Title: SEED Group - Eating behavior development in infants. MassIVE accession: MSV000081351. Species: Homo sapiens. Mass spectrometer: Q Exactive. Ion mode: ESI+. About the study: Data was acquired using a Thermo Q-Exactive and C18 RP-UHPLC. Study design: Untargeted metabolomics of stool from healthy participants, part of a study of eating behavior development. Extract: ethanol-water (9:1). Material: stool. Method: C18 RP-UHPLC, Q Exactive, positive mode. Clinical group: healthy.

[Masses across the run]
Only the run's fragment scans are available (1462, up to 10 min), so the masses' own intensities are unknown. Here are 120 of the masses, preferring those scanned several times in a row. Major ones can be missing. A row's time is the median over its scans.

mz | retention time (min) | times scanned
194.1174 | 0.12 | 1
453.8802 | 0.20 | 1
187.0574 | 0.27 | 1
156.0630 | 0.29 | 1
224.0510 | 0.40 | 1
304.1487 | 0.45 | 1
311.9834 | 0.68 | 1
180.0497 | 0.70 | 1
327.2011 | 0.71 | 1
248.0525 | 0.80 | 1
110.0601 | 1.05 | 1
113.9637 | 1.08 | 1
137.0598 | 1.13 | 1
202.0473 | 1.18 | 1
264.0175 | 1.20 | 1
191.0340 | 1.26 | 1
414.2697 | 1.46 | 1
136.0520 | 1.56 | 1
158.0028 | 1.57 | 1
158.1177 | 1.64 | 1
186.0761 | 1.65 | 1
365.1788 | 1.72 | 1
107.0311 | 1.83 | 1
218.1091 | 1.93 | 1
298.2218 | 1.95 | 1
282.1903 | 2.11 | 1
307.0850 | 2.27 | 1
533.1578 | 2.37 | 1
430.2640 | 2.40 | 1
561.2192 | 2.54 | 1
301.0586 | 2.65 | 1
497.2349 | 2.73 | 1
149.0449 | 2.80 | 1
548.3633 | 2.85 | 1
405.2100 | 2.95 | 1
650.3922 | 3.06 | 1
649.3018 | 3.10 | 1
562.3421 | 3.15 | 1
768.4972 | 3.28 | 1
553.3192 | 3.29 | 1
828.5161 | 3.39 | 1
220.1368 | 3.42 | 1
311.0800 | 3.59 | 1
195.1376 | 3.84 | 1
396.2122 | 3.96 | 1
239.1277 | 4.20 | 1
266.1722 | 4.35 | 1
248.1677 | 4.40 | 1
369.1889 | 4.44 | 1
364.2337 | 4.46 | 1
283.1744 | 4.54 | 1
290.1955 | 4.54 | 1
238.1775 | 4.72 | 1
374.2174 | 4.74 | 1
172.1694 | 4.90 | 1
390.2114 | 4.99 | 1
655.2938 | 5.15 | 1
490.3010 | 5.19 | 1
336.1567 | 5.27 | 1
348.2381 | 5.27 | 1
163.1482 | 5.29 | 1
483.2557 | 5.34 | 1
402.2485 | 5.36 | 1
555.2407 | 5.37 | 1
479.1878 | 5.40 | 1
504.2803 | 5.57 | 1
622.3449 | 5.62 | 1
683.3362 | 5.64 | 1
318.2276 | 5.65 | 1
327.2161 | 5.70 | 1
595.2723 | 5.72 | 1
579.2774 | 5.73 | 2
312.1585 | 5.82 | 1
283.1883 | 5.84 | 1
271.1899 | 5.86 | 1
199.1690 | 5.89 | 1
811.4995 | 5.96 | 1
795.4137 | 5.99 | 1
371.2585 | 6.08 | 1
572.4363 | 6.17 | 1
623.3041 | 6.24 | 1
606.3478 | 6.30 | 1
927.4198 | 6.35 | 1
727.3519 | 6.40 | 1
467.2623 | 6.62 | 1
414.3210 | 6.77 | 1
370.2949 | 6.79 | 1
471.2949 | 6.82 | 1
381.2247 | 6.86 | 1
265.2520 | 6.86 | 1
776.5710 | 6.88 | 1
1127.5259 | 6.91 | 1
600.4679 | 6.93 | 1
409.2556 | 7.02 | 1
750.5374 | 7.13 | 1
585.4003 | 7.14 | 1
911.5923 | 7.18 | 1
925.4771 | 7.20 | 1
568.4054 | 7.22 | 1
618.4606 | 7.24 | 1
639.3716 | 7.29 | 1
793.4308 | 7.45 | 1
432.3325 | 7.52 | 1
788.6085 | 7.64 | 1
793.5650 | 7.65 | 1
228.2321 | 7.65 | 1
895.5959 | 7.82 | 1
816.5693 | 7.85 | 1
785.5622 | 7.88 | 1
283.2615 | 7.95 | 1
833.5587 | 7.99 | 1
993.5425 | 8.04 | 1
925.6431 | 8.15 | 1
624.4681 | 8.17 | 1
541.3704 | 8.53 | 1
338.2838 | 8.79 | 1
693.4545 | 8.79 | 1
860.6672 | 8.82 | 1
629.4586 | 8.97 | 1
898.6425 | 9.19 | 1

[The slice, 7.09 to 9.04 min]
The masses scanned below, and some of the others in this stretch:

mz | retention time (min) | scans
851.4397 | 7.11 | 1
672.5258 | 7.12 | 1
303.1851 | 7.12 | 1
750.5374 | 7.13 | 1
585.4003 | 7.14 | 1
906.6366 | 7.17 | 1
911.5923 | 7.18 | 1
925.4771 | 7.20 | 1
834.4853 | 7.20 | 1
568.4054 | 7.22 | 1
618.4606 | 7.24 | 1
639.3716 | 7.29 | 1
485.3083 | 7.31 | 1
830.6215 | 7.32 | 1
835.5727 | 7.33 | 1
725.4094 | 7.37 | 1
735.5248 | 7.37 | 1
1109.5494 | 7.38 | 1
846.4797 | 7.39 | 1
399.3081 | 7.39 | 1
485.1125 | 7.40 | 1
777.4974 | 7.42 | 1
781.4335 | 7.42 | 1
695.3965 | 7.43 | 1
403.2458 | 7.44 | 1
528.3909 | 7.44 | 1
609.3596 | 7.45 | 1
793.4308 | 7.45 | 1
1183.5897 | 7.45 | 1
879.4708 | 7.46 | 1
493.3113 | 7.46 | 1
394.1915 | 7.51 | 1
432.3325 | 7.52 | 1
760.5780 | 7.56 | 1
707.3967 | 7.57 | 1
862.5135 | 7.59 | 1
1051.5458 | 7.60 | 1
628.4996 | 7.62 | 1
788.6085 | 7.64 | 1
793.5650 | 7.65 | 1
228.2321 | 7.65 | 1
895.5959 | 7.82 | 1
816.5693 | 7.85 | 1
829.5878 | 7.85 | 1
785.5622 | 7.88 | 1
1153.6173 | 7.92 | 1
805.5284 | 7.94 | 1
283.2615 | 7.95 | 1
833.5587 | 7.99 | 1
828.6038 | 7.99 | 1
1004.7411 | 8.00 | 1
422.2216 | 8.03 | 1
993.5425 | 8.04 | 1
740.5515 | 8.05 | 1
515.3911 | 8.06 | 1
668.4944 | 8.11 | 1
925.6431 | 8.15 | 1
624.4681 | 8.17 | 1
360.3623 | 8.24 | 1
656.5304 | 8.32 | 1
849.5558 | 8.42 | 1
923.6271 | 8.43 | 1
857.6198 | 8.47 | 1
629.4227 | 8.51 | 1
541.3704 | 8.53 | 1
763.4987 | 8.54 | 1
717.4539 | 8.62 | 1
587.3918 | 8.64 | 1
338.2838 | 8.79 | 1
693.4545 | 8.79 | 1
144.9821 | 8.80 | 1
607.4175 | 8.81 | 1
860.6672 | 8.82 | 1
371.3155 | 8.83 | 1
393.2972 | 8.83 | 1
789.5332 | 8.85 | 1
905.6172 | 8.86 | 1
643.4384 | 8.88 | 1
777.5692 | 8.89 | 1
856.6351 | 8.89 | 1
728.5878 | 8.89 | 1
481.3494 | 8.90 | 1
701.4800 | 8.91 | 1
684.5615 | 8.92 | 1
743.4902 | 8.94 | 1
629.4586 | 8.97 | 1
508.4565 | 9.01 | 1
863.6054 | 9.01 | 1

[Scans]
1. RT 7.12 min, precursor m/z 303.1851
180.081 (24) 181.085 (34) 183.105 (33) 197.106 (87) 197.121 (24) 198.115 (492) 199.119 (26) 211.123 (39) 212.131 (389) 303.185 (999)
Ion C21H23N2+, likely [M+H]+ of C21H22N2; structure open. Confidence 0.99.
Peak assignments: 303.185 C21H23N2+ precursor | 212.131 C14H16N2+• | 211.123 C14H15N2+ (C7H8 lost) | 198.115 C13H14N2+• | 180.081 C13H10N+

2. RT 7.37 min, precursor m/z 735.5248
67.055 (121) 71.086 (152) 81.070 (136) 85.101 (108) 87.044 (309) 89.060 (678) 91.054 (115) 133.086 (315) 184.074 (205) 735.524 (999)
Tentative formulas, best first: C39H75O12+, score 0.54. Top candidate: [M+H]+ of C39H74O12. Under C39H75O12+: assigned ions: 91.054 C7H7+, 89.060 C4H9O2+, 87.044 C4H7O2+, 85.101 C6H13+, 81.070 C6H9+, 71.086 C5H11+, 67.055 C5H7+.

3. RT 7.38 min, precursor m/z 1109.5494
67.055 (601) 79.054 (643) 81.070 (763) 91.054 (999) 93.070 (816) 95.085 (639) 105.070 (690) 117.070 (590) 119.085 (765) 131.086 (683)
Low-mass fragments fit 131.086 C10H11+, 119.085 C9H11+, 117.070 C9H9+, 105.070 C8H9+, 95.085 C7H11+, 93.070 C7H9+, 91.054 C7H7+, 81.070 C6H9+, 79.054 C6H7+, 67.055 C5H7+.

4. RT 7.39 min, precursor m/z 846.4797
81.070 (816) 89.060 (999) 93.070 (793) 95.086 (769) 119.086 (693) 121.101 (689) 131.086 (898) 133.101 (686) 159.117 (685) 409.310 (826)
Low-mass fragments fit 159.117 C12H15+, 131.086 C10H11+, 121.101 C9H13+, 119.086 C9H11+, 95.086 C7H11+, 93.070 C7H9+, 89.060 C4H9O2+, 81.070 C6H9+.

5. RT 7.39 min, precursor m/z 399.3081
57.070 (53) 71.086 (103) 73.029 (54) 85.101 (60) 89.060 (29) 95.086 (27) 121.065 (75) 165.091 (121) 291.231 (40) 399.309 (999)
Ion C21H44NaO5+, likely [M+Na]+ of C21H44O5; structure open. Another ion of the same compound would help confirm this. Confidence 0.84.
Peak assignments: 399.309 C21H44NaO5+ precursor | 121.065 C8H9O+ | 95.086 C7H11+ | 85.101 C6H13+ | 73.029 C3H5O2+ | 71.086 C5H11+ | 57.070 C4H9+

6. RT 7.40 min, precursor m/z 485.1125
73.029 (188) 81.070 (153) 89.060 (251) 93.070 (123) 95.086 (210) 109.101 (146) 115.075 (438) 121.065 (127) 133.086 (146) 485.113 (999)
Best ion formula, uncertain: C23H21F3N2NaO3S+. Another ion of the same compound would help confirm this. Confidence 0.71.
Peak assignments: 485.113 C23H21F3N2NaO3S+ precursor | 115.075 C6H11O2+ | 109.101 C8H13+ | 95.086 C7H11+ | 93.070 C7H9+ | 81.070 C6H9+ | 73.029 C3H5O2+

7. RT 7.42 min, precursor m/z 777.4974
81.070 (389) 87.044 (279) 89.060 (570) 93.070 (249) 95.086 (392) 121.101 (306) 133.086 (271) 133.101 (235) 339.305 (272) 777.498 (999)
[M+Na]+ of C38H74O14; a weak lead is CCCCCCCC(=O)OCCOCCOCCOCCOCCOCCOCCOCCOCCOCCOCCOC(=O)CCCCCCC or something close to it. Another ion of the same compound would help confirm this. Confidence 0.51.
Peak assignments: 777.498 C38H74NaO14+ precursor | 339.305 C25H39+ | 121.101 C9H13+ | 95.086 C7H11+ | 93.070 C7H9+ | 89.060 C4H9O2+ | 87.044 C4H7O2+ | 81.070 C6H9+

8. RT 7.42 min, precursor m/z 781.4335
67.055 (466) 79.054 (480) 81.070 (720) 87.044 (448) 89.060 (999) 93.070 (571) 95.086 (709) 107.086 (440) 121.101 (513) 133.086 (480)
Low-mass fragments fit 121.101 C9H13+, 107.086 C8H11+, 95.086 C7H11+, 93.070 C7H9+, 89.060 C4H9O2+, 87.044 C4H7O2+, 81.070 C6H9+, 79.054 C6H7+, 67.055 C5H7+.

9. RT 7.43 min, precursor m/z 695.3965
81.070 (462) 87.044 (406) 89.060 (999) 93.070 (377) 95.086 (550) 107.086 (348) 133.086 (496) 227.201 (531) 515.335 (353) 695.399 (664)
Mass differences fit C6H12O6 to 515.335. Low-mass fragments fit 107.086 C8H11+, 95.086 C7H11+, 93.070 C7H9+, 89.060 C4H9O2+, 87.044 C4H7O2+, 81.070 C6H9+. Tentative formulas, best first: C32H59N2O14+, score 0.26.

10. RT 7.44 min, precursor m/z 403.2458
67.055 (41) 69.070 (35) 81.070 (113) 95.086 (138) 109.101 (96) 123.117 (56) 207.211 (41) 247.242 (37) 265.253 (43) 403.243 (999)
Low-mass fragments fit 123.117 C9H15+, 109.101 C8H13+, 95.086 C7H11+, 81.070 C6H9+, 69.070 C5H9+, 67.055 C5H7+. Tentative formulas, best first: C24H35O5+, score 0.22.

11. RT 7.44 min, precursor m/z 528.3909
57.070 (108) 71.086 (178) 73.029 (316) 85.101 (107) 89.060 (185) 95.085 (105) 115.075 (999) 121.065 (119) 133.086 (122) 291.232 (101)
[M+NH4]+ of C29H50O7; a weak lead is C=COCCOCCOCCOCCOCCOCCOc1ccc(CCCCCCCCC)cc1 or something close to it. Confidence 0.51.
Peak assignments: 291.232 C19H31O2+ | 121.065 C8H9O+ | 115.075 C6H11O2+ | 95.085 C7H11+ | 85.101 C6H13+ | 73.029 C3H5O2+ | 71.086 C5H11+ | 57.070 C4H9+

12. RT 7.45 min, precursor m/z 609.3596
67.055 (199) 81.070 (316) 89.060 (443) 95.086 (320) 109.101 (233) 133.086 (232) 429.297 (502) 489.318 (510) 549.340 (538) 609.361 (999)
Mass differences fit C2H4O2 to 549.340, C6H12O6 to 429.297. Low-mass fragments fit 109.101 C8H13+, 95.086 C7H11+, 89.060 C4H9O2+, 81.070 C6H9+, 67.055 C5H7+. Tentative formulas, best first: C31H54NaO10+, score 0.19.

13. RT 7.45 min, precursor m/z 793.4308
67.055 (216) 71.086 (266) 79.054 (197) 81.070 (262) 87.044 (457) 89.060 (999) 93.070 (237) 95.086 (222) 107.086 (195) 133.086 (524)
Low-mass fragments fit 107.086 C8H11+, 95.086 C7H11+, 93.070 C7H9+, 89.060 C4H9O2+, 87.044 C4H7O2+, 81.070 C6H9+, 79.054 C6H7+, 71.086 C5H11+, 67.055 C5H7+.

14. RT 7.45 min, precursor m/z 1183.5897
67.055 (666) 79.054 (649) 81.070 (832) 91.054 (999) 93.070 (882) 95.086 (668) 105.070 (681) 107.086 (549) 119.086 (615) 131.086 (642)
Low-mass fragments fit 131.086 C10H11+, 119.086 C9H11+, 107.086 C8H11+, 105.070 C8H9+, 95.086 C7H11+, 93.070 C7H9+, 91.054 C7H7+, 81.070 C6H9+, 79.054 C6H7+, 67.055 C5H7+.

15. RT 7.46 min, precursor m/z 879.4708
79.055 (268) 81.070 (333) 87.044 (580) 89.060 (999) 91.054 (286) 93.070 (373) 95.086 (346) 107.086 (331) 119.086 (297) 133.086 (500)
Low-mass fragments fit 119.086 C9H11+, 107.086 C8H11+, 95.086 C7H11+, 93.070 C7H9+, 91.054 C7H7+, 89.060 C4H9O2+, 87.044 C4H7O2+, 81.070 C6H9+, 79.055 C6H7+.

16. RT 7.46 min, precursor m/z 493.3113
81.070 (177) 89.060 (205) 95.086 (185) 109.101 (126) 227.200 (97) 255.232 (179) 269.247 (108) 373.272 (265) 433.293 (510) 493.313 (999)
Ion C26H46NaO7+, likely [M+Na]+ of C26H46O7; structure open. Confidence 0.81.
Peak assignments: 493.313 C26H46NaO7+ precursor | 433.293 C24H42NaO5+ (C2H4O2 lost) | 269.247 C17H33O2+ | 255.232 C16H31O2+ | 227.200 C14H27O2+ | 109.101 C8H13+ | 95.086 C7H11+ | 81.070 C6H9+

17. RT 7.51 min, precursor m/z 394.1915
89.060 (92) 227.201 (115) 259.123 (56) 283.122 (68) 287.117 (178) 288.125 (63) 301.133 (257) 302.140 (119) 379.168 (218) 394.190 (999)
Best ion formula, uncertain: C26H24N3O+. Confidence 0.58.
Peak assignments: 394.190 C26H24N3O+ precursor | 379.168 C25H21N3O+• | 302.140 C20H18N2O+• | 301.133 C20H17N2O+ (C6H7N lost) | 288.125 C19H16N2O+• | 287.117 C19H15N2O+ | 283.122 C20H15N2+ | 259.123 C18H15N2+

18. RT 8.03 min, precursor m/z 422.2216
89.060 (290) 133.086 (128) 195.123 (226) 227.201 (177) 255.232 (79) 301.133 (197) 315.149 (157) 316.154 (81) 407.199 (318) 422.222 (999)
Low-mass fragments fit 89.060 C4H9O2+.

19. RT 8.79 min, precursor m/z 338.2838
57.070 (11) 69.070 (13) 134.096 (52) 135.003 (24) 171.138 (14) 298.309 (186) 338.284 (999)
Low-mass fragments fit 134.096 C9H12N+, 69.070 C5H9+, 57.070 C4H9+.

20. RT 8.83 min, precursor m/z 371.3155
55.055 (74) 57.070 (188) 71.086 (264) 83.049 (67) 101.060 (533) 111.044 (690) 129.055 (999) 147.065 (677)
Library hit: Di(2-ethylhexyl) adipate; C22H42O4; [M+H]+; C(CC)(CCCC)COC(=O)CCCCC(=O)OCC(CC)CCCC.
Peak assignments: 147.065 C6H11O4+ | 129.055 C6H9O3+ | 111.044 C6H7O2+ | 101.060 C5H9O2+ | 83.049 C5H7O+ | 71.086 C5H11+ | 57.070 C4H9+ | 55.055 C4H7+

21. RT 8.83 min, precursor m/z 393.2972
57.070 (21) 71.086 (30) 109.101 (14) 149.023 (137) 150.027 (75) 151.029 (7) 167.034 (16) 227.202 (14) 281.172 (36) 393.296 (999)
Appears at about the same time as scan 20, and together they fit one molecule, C22H42O4, as [M+H]+ there and [M+Na]+ here. That would make the ion C22H42NaO4+.

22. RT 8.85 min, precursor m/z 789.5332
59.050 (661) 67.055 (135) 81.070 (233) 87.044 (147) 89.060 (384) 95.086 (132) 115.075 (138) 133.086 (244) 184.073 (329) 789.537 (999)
Low-mass fragments fit 115.075 C6H11O2+, 95.086 C7H11+, 89.060 C4H9O2+, 87.044 C4H7O2+, 81.070 C6H9+, 67.055 C5H7+, 59.050 C3H7O+.

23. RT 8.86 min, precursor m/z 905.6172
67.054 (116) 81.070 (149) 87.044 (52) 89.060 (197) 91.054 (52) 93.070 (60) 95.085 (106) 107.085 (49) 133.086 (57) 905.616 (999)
Ion C46H90NaO15+, likely [M+Na]+ of C46H90O15; structure open. Another ion of the same compound would help confirm this. Confidence 0.90.
Peak assignments: 905.616 C46H90NaO15+ precursor | 107.085 C8H11+ | 95.085 C7H11+ | 93.070 C7H9+ | 91.054 C7H7+ | 89.060 C4H9O2+ | 87.044 C4H7O2+ | 81.070 C6H9+ | 67.054 C5H7+

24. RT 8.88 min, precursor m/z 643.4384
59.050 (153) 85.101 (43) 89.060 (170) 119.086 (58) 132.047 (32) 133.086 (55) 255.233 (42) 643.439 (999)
[M+Na]+ of C33H64O10; a weak lead is CCCCCCCCCCCCCCCCCC(=O)OCCOCCOCCOCCOCCOCCOCCC(=O)O or something close to it. Another ion of the same compound would help confirm this. Confidence 0.60.
Peak assignments: 643.439 C33H64NaO10+ precursor | 119.086 C9H11+ | 89.060 C4H9O2+ | 85.101 C6H13+ | 59.050 C3H7O+

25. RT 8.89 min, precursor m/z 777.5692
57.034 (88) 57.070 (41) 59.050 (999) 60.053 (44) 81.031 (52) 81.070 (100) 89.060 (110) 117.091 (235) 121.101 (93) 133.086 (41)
[M+Na]+ of C40H82O12; a weak lead is CCCCCCCCCCCCCCCCCCOCCOCCOCCOCCOCCOCCOCCOCCOCCOCCOCCO or something close to it. Another ion of the same compound would help confirm this. Confidence 0.52.
Peak assignments: 121.101 C9H13+ | 117.091 C6H13O2+ | 89.060 C4H9O2+ | 81.070 C6H9+ | 81.031 C3H6NaO+ | 59.050 C3H7O+ | 57.070 C4H9+ | 57.034 C3H5O+

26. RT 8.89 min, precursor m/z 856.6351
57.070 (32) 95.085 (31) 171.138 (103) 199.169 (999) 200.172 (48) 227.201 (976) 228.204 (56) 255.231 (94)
Likely CCCCCCCCCCCC(=O)OCCOCCOCCOCCOCCOCCOCCOCCOCCOCCOCCOC(=O)CCCCCCCCC or a close isomer (C44H86O14, [M+NH4]+). Confidence 0.77.
Peak assignments: 255.231 C16H31O2+ | 227.201 C14H27O2+ | 199.169 C12H23O2+ | 171.138 C10H19O2+

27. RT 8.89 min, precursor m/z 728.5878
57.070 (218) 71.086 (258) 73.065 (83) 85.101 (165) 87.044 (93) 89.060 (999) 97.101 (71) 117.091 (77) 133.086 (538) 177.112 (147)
[M+NH4]+ of C38H78O11; a weak lead is CCCCCCCCCCCCCCCCCCOCCOCCOCCOCCOCCOCCOCCOCCOCCOCCO or something close to it. Confidence 0.69.
Peak assignments: 117.091 C6H13O2+ | 97.101 C7H13+ | 87.044 C4H7O2+ | 85.101 C6H13+ | 73.065 C4H9O+ | 71.086 C5H11+ | 57.070 C4H9+

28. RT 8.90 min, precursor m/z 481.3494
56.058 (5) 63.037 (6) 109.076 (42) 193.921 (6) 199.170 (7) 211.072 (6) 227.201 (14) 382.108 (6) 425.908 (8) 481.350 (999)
The ion is C26H50NaO6+. Another ion of the same compound would help confirm this.

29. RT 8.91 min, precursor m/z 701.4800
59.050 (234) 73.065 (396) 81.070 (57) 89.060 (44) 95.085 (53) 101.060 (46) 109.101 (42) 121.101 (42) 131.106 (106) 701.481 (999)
Ion C36H70NaO11+, likely [M+Na]+ of C36H70O11; structure open. Another ion of the same compound would help confirm this. Confidence 0.74.
Peak assignments: 701.481 C36H70NaO11+ precursor | 131.106 C7H15O2+ | 121.101 C9H13+ | 109.101 C8H13+ | 101.060 C5H9O2+ | 95.085 C7H11+ | 89.060 C4H9O2+ | 81.070 C6H9+ | 73.065 C4H9O+ | 59.050 C3H7O+

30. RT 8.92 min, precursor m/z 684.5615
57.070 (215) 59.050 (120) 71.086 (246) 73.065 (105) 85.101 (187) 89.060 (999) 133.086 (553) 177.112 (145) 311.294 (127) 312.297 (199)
[M+NH4]+ of C36H74O10; a weak lead is CCCCCCCCCCCCCCCCCCOCCOCCOCCOCCOCCOCCOCCOCCOCCO or something close to it. Confidence 0.54.
Peak assignments: 311.294 C20H39O2+ | 85.101 C6H13+ | 73.065 C4H9O+ | 71.086 C5H11+ | 59.050 C3H7O+ | 57.070 C4H9+

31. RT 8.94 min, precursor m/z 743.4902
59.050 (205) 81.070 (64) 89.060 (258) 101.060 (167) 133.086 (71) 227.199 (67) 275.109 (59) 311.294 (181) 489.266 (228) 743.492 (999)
Low-mass fragments fit 101.060 C5H9O2+, 89.060 C4H9O2+, 81.070 C6H9+, 59.050 C3H7O+.

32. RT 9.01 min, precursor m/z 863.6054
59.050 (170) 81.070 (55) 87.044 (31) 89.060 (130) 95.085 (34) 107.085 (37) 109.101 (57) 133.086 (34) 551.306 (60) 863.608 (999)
Ion C44H88NaO14+, likely [M+Na]+ of C44H88O14; structure open. Another ion of the same compound would help confirm this. Confidence 0.77.
Peak assignments: 863.608 C44H88NaO14+ precursor | 551.306 C24H48NaO12+ | 109.101 C8H13+ | 107.085 C8H11+ | 95.085 C7H11+ | 89.060 C4H9O2+ | 87.044 C4H7O2+ | 81.070 C6H9+ | 59.050 C3H7O+

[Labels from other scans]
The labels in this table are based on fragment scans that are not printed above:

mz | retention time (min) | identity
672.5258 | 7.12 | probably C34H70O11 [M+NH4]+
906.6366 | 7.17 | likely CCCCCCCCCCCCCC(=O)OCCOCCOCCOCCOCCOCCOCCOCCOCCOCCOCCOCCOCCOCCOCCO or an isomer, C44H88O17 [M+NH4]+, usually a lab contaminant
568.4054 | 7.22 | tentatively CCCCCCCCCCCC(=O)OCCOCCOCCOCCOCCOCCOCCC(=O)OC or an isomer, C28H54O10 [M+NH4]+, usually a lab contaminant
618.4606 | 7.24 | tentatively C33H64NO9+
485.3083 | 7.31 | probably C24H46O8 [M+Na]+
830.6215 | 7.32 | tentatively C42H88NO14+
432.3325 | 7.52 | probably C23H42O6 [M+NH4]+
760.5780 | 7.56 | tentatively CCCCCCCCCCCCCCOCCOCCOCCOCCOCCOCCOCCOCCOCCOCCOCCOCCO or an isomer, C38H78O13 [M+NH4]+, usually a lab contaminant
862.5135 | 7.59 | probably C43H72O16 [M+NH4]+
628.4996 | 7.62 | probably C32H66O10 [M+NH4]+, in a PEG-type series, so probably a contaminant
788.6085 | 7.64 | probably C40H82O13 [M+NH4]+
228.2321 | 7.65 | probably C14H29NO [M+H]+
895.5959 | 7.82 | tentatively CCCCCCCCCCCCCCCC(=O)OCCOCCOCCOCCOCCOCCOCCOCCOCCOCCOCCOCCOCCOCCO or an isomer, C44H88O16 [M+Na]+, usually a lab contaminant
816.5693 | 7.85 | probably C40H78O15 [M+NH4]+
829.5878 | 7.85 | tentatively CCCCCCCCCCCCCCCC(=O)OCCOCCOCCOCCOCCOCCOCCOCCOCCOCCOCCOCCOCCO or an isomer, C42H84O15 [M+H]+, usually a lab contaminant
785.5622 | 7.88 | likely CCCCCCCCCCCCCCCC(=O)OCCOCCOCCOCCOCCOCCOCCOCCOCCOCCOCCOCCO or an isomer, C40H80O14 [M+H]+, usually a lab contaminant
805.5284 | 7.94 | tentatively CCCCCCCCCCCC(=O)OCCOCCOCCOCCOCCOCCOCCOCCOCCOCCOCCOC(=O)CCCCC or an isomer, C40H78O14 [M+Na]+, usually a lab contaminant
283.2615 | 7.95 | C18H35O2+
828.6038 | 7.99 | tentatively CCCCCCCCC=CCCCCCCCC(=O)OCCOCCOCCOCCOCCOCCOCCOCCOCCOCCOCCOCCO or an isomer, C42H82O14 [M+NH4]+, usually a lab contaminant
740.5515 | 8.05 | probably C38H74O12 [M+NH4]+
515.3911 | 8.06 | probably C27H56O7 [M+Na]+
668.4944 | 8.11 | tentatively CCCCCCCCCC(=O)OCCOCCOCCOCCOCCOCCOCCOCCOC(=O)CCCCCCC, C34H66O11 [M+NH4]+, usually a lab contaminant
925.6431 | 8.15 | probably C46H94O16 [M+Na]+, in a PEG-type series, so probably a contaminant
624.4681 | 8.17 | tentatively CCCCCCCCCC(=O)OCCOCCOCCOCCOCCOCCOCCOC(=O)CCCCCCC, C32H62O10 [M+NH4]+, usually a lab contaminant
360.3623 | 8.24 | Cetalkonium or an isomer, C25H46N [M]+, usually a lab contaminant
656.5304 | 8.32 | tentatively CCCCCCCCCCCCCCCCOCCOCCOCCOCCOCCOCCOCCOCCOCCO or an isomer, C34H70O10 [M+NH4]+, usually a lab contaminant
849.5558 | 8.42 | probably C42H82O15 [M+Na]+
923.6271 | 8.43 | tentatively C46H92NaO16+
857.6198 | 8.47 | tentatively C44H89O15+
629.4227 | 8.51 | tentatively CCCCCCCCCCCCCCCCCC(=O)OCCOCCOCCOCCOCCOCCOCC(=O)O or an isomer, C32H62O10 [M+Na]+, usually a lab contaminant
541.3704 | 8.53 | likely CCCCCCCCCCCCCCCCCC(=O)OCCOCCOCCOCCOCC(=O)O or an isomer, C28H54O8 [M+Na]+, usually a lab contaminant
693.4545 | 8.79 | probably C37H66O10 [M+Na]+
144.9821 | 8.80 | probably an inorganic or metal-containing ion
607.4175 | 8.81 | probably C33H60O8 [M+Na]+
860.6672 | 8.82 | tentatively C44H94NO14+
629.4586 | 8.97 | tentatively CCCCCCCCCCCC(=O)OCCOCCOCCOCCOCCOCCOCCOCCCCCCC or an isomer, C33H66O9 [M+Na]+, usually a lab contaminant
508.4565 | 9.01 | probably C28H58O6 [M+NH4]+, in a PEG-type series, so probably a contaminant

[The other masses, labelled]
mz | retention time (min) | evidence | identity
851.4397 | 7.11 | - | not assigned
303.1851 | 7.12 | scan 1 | probably C21H22N2 [M+H]+
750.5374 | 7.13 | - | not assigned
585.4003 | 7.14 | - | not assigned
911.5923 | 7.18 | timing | probably [M+Na]+ of the molecule that gives 906.6366 (C44H88O17), usually a lab contaminant
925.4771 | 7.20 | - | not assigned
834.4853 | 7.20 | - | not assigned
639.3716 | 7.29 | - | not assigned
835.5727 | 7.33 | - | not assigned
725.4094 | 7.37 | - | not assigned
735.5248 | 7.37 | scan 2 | not assigned
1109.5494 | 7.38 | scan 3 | not assigned
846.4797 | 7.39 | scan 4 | not assigned
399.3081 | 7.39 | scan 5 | probably C21H44O5 [M+Na]+
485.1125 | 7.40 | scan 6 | tentatively C23H21F3N2NaO3S+
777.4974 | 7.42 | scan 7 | tentatively CCCCCCCC(=O)OCCOCCOCCOCCOCCOCCOCCOCCOCCOCCOCCOC(=O)CCCCCCC or an isomer, C38H74O14 [M+Na]+, usually a lab contaminant
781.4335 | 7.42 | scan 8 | not assigned
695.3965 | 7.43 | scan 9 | not assigned
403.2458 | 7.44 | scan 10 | not assigned
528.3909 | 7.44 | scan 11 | tentatively C=COCCOCCOCCOCCOCCOCCOc1ccc(CCCCCCCCC)cc1 or an isomer, C29H50O7 [M+NH4]+, usually a lab contaminant
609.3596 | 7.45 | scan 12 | not assigned
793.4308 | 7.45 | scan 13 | not assigned
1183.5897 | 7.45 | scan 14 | not assigned
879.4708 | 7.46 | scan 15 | not assigned
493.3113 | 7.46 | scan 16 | probably C26H46O7 [M+Na]+
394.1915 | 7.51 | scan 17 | tentatively C26H24N3O+
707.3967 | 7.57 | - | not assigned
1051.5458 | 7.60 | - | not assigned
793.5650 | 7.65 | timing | probably [M+Na]+ of the molecule that gives 788.6085 (C40H82O13)
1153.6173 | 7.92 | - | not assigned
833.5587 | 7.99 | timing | probably [M+Na]+ of the molecule that gives 828.6038 (C42H82O14), usually a lab contaminant
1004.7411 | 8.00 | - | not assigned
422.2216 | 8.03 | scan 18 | not assigned
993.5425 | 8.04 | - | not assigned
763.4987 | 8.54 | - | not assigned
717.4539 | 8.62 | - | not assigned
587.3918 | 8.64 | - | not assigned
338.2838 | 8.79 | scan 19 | not assigned
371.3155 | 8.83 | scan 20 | putatively Di(2-ethylhexyl) adipate, C22H42O4 [M+H]+, usually a lab contaminant
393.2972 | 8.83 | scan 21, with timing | probably [M+Na]+ of the molecule that gives 371.3155 (putatively Di(2-ethylhexyl) adipate), usually a lab contaminant
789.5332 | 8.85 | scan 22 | not assigned
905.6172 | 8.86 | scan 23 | probably C46H90O15 [M+Na]+
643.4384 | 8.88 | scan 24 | tentatively CCCCCCCCCCCCCCCCCC(=O)OCCOCCOCCOCCOCCOCCOCCC(=O)O or an isomer, C33H64O10 [M+Na]+, usually a lab contaminant
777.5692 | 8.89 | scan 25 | tentatively CCCCCCCCCCCCCCCCCCOCCOCCOCCOCCOCCOCCOCCOCCOCCOCCOCCO or an isomer, C40H82O12 [M+Na]+, usually a lab contaminant
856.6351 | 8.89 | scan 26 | likely CCCCCCCCCCCC(=O)OCCOCCOCCOCCOCCOCCOCCOCCOCCOCCOCCOC(=O)CCCCCCCCC or an isomer, C44H86O14 [M+NH4]+, usually a lab contaminant
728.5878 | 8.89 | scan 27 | tentatively CCCCCCCCCCCCCCCCCCOCCOCCOCCOCCOCCOCCOCCOCCOCCOCCO or an isomer, C38H78O11 [M+NH4]+, usually a lab contaminant
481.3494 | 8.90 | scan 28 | probably C26H50NaO6+
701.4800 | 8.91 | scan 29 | probably C36H70O11 [M+Na]+
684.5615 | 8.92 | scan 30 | tentatively CCCCCCCCCCCCCCCCCCOCCOCCOCCOCCOCCOCCOCCOCCOCCO or an isomer, C36H74O10 [M+NH4]+, usually a lab contaminant
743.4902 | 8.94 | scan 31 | not assigned
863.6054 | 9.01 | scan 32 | probably C44H88O14 [M+Na]+

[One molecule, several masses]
- At 7.17 min, 2 masses probably come from one molecule, likely CCCCCCCCCCCCCC(=O)OCCOCCOCCOCCOCCOCCOCCOCCOCCOCCOCCOCCOCCOCCOCCO or an isomer (C44H88O17), usually a lab contaminant: 906.6366 [M+NH4]+ and 911.5923 [M+Na]+.
- At 7.64 min, 2 masses probably come from one molecule, C40H82O13: 788.6085 [M+NH4]+ and 793.5650 [M+Na]+.
- At 7.99 min, 2 masses probably come from one molecule, tentatively CCCCCCCCC=CCCCCCCCC(=O)OCCOCCOCCOCCOCCOCCOCCOCCOCCOCCOCCOCCO or an isomer (C42H82O14), usually a lab contaminant: 828.6038 [M+NH4]+ and 833.5587 [M+Na]+.
- At 8.83 min, 2 masses probably come from one molecule, putatively Di(2-ethylhexyl) adipate (C22H42O4), usually a lab contaminant: 371.3155 [M+H]+ and 393.2972 [M+Na]+.